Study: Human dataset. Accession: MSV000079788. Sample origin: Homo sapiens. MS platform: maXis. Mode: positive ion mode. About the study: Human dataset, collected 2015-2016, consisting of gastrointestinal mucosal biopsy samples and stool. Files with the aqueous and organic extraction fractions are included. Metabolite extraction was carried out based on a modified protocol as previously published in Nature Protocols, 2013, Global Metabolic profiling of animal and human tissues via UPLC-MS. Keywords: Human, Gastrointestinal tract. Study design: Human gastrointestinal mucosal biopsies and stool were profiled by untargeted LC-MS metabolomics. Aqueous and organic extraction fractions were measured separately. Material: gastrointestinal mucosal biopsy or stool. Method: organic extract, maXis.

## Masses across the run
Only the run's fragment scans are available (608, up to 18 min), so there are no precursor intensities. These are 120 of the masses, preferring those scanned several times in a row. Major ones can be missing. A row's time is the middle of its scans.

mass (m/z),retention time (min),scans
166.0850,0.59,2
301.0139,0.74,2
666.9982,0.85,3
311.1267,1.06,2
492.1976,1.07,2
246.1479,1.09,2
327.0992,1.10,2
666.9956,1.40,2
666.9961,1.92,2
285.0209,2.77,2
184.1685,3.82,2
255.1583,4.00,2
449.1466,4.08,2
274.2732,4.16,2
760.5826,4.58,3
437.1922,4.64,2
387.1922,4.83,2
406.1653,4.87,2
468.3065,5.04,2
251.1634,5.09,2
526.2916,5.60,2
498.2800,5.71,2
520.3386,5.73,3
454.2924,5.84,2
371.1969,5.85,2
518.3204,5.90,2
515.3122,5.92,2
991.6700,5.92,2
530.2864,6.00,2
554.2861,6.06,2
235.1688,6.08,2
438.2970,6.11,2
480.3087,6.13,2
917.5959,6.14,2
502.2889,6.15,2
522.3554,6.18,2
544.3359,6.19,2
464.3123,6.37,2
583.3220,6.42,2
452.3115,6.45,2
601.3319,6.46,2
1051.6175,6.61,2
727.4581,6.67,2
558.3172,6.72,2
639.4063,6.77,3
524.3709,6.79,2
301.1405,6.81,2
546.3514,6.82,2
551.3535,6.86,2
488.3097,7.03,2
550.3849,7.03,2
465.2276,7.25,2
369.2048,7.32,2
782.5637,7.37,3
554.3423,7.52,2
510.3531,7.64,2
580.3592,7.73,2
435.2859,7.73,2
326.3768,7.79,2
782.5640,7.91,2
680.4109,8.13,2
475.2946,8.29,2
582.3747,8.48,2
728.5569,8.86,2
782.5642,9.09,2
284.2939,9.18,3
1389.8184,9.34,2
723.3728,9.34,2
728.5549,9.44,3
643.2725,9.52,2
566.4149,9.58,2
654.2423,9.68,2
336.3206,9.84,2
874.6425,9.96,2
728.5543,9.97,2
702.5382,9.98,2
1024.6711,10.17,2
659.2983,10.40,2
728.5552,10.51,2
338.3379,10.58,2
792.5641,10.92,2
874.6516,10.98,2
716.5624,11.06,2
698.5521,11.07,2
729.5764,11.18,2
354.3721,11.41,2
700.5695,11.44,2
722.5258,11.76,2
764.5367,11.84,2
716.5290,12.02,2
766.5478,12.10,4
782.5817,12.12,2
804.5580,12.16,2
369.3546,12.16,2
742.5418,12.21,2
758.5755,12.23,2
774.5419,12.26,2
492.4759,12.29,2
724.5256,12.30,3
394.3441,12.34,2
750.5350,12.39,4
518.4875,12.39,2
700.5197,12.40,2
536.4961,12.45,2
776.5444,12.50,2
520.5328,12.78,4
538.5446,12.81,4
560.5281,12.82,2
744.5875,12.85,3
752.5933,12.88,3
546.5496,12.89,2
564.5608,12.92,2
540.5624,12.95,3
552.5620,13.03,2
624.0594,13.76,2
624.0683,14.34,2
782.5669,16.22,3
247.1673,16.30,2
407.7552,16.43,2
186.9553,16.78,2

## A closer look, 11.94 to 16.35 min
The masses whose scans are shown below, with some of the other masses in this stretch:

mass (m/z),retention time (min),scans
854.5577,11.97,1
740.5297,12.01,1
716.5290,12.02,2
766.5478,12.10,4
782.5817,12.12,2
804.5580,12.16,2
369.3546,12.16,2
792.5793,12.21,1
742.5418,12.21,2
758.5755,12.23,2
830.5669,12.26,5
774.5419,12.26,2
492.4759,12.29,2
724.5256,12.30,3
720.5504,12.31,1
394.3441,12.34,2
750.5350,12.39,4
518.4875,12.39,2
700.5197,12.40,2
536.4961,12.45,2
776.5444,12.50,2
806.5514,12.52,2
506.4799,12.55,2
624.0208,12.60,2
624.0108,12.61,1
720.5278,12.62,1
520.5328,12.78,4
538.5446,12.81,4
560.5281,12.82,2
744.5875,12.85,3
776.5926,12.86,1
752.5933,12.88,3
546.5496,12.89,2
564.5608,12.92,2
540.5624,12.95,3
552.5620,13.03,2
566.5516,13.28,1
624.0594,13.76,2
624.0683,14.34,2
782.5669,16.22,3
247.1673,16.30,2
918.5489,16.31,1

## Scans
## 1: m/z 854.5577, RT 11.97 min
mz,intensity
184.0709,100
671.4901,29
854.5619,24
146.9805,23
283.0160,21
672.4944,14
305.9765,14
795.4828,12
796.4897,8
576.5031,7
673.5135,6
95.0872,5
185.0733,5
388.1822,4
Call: Ion formula probably C50H81NO8P+. This scan alone may not settle the call. Estimated probability 0.74.
Peak formulas, by exact mass: 576.5031 C33H71NO4P+; 795.4828 C47H72O8P+ loss of C3H9N; 796.4897 C46H71NO8P+ loss of C4H10; 854.5619 C50H81NO8P+ precursor

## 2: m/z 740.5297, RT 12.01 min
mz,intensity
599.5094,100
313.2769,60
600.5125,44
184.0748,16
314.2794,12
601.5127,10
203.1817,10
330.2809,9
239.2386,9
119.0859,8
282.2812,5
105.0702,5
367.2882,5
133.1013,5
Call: The ion is C41H75NO8P+. Estimated probability 0.98.
Peak formulas, by exact mass: 105.0702 C8H9+; 119.0859 C9H11+; 133.1013 C10H13+; 599.5094 C36H72O4P+

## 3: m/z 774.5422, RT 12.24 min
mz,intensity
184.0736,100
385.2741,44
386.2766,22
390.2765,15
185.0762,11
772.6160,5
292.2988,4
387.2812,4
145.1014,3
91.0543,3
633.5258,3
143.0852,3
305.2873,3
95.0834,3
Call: The ion is C45H77NO7P+. Estimated probability 0.99.

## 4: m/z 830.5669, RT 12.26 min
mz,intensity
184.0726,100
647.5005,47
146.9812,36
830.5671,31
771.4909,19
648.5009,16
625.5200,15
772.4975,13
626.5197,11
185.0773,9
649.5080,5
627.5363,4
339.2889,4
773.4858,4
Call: The ion is C46H82NNaO8P+. Estimated probability 0.94.
Peak formulas, by exact mass: 146.9812 C2H5NaO4P+; 339.2889 C21H39O3+; 771.4909 C43H73NaO8P+ loss of C3H9N; 830.5671 C46H82NNaO8P+ precursor

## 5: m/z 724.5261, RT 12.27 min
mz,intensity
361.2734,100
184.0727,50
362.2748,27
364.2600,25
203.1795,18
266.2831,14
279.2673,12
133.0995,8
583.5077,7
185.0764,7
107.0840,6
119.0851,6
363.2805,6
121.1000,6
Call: The ion is C41H75NO7P+. Estimated probability 1.00. Class: Glycerophospholipids.
Peak formulas, by exact mass: 107.0840 C8H11+; 119.0851 C9H11+; 121.1000 C9H13+; 133.0995 C10H13+; 203.1795 C15H23+; 266.2831 C18H36N+; 279.2673 C19H35O+; 361.2734 C23H37O3+; 583.5077 C39H67O3+

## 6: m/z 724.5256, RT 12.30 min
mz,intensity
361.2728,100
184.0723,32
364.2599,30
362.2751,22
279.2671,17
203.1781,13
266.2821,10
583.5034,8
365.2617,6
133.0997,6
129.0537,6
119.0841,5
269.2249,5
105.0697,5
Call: The ion is C41H75NO7P+. Estimated probability 1.00.
Peak formulas, by exact mass: 105.0697 C8H9+; 119.0841 C9H11+; 129.0537 C6H9O3+; 133.0997 C10H13+; 203.1781 C15H23+; 266.2821 C18H36N+; 269.2249 C20H29+; 279.2671 C19H35O+; 361.2728 C23H37O3+; 583.5034 C39H67O3+

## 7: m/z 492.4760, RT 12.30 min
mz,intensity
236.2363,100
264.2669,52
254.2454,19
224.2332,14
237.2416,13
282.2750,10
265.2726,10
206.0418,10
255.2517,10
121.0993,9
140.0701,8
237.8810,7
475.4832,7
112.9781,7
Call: Lipid: Cer 32:1;O2 (C32H63NO3, [M+H-H2O]+). Only the total of carbons and double bonds is known.
Peak formulas, by exact mass: 121.0993 C9H13+; 140.0701 C7H10NO2+; 236.2363 C16H30N+; 254.2454 C16H32NO+; 264.2669 C18H34N+; 282.2750 C18H36NO+

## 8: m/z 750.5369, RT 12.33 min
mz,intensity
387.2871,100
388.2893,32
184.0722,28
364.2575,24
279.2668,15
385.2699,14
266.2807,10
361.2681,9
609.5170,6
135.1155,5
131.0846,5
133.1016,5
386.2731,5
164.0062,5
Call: The ion is C43H77NO7P+. Estimated probability 1.00.
Peak formulas, by exact mass: 131.0846 C10H11+; 133.1016 C10H13+; 135.1155 C10H15+; 266.2807 C18H36N+; 279.2668 C19H35O+; 361.2681 C23H37O3+; 387.2871 C25H39O3+

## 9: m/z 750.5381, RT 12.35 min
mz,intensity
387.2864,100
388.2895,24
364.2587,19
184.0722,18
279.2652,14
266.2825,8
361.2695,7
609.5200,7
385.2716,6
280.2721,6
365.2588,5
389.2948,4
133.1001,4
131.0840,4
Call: The ion is best explained as C43H77NO7P+.
Peak formulas, by exact mass: 133.1001 C10H13+; 266.2825 C18H36N+; 279.2652 C19H35O+; 361.2695 C23H37O3+; 387.2864 C25H39O3+; 609.5200 C41H69O3+

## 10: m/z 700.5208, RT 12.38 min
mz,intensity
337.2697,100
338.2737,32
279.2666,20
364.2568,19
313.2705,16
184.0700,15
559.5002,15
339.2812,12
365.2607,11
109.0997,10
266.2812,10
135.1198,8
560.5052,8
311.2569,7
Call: The ion is C39H75NO7P+. Estimated probability 0.98.
Peak formulas, by exact mass: 109.0997 C8H13+; 266.2812 C18H36N+; 279.2666 C19H35O+; 311.2569 C19H35O3+; 313.2705 C19H37O3+; 337.2697 C21H37O3+; 364.2568 C18H39NO4P+

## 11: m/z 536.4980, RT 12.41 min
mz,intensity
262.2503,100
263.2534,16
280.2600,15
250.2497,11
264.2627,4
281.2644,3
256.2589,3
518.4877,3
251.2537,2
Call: Ion C34H66NO3+, likely [M+H]+ of C34H65NO3; structure open. Estimated probability 0.99.
Peak formulas, by exact mass: 250.2497 C17H32N+; 262.2503 C18H32N+; 280.2600 C18H34NO+

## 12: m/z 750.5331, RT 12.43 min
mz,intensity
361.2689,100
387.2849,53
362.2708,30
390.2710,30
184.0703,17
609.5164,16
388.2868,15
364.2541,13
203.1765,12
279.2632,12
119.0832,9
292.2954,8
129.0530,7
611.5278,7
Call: The ion is C43H77NO7P+. Estimated probability 1.00.
Peak formulas, by exact mass: 119.0832 C9H11+; 129.0530 C6H9O3+; 203.1765 C15H23+; 292.2954 C20H38N+; 361.2689 C23H37O3+; 387.2849 C25H39O3+; 390.2710 C20H41NO4P+

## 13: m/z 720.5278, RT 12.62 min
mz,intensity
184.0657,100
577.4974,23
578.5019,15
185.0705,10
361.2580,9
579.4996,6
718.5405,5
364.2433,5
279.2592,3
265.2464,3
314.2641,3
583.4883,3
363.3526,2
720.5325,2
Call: Ion formula probably C42H75NO6P+. This ion alone may not settle the call.

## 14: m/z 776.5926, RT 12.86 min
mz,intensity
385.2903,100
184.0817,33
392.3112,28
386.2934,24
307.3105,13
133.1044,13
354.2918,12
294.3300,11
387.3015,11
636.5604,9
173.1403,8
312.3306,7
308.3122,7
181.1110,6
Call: Tentatively the lipid PC 34:2 (C42H80NO8P, [M+NH4]+). What was isolated is the M+1 isotope of that ion. Estimated probability 0.57.

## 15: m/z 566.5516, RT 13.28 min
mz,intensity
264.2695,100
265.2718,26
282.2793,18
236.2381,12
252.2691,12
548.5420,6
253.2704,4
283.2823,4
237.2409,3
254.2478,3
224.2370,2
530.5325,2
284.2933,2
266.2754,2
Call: The fragments point to ceramide: Cer 18:1;O2/18:0, C36H71NO3, [M+H]+.
Peak formulas, by exact mass: 236.2381 C16H30N+; 252.2691 C17H34N+; 264.2695 C18H34N+; 282.2793 C18H36NO+; 548.5420 C36H70NO2+ loss of H2O

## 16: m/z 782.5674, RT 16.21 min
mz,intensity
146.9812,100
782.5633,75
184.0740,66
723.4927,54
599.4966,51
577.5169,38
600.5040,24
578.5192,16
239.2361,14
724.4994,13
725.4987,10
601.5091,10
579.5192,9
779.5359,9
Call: Ion C42H82NNaO8P+, likely [M+Na]+ of C42H82NO8P; structure open. Estimated probability 0.91. Class: Glycerophospholipids.
Peak formulas, by exact mass: 146.9812 C2H5NaO4P+; 239.2361 C16H31O+; 723.4927 C39H73NaO8P+ loss of C3H9N; 782.5633 C42H82NNaO8P+ precursor

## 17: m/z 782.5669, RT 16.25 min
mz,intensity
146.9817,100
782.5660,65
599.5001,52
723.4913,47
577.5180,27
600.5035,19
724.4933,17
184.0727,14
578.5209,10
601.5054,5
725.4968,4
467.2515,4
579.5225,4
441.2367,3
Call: Ion C42H82NNaO8P+, likely [M+Na]+ of C42H82NO8P; structure open. Estimated probability 0.96.
Peak formulas, by exact mass: 723.4913 C39H73NaO8P+ loss of C3H9N; 782.5660 C42H82NNaO8P+ precursor

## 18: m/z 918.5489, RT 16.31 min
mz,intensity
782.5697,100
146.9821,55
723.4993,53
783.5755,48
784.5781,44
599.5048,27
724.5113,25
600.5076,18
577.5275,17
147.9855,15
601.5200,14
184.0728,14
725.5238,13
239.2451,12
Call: No annotation.

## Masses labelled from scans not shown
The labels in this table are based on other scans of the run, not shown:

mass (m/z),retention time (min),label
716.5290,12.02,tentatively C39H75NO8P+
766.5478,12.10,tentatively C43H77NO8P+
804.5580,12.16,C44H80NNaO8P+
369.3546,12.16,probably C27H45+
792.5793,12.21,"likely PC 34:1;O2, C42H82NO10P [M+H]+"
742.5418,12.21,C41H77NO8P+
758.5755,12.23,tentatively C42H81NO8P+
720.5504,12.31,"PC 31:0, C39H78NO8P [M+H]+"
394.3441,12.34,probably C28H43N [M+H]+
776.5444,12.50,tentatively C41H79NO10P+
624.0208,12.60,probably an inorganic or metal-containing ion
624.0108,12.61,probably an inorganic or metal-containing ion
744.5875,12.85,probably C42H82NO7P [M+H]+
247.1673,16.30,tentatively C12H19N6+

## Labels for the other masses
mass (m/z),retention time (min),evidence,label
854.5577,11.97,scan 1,tentatively C50H81NO8P+
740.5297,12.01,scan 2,C41H75NO8P+
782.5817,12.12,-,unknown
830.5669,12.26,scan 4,C46H82NNaO8P+
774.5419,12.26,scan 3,C45H77NO7P+
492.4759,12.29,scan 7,"Cer 32:1;O2, C32H63NO3 [M+H-H2O]+"
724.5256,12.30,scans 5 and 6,C41H75NO7P+
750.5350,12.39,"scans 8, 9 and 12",C43H77NO7P+
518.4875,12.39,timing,probably [M+H-H2O]+ of the molecule that gives 536.4961 (C34H65NO3)
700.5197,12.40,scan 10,C39H75NO7P+
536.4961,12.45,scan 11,probably C34H65NO3 [M+H]+
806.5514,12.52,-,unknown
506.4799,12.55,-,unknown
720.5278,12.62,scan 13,tentatively C42H75NO6P+
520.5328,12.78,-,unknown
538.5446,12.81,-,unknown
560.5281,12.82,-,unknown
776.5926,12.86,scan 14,perhaps an isotope peak of C42H84N2O8P+
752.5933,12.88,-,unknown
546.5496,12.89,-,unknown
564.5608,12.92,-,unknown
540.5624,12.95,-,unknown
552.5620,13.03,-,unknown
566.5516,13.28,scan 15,"Cer 18:1;O2/18:0, C36H71NO3 [M+H]+"
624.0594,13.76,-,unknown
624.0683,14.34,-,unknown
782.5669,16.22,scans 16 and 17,probably C42H82NO8P [M+Na]+
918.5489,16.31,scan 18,unknown

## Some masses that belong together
- At 12.45 min, 2 masses probably come from one molecule, C34H65NO3: 536.4961 [M+H]+ and 518.4875 [M+H-H2O]+.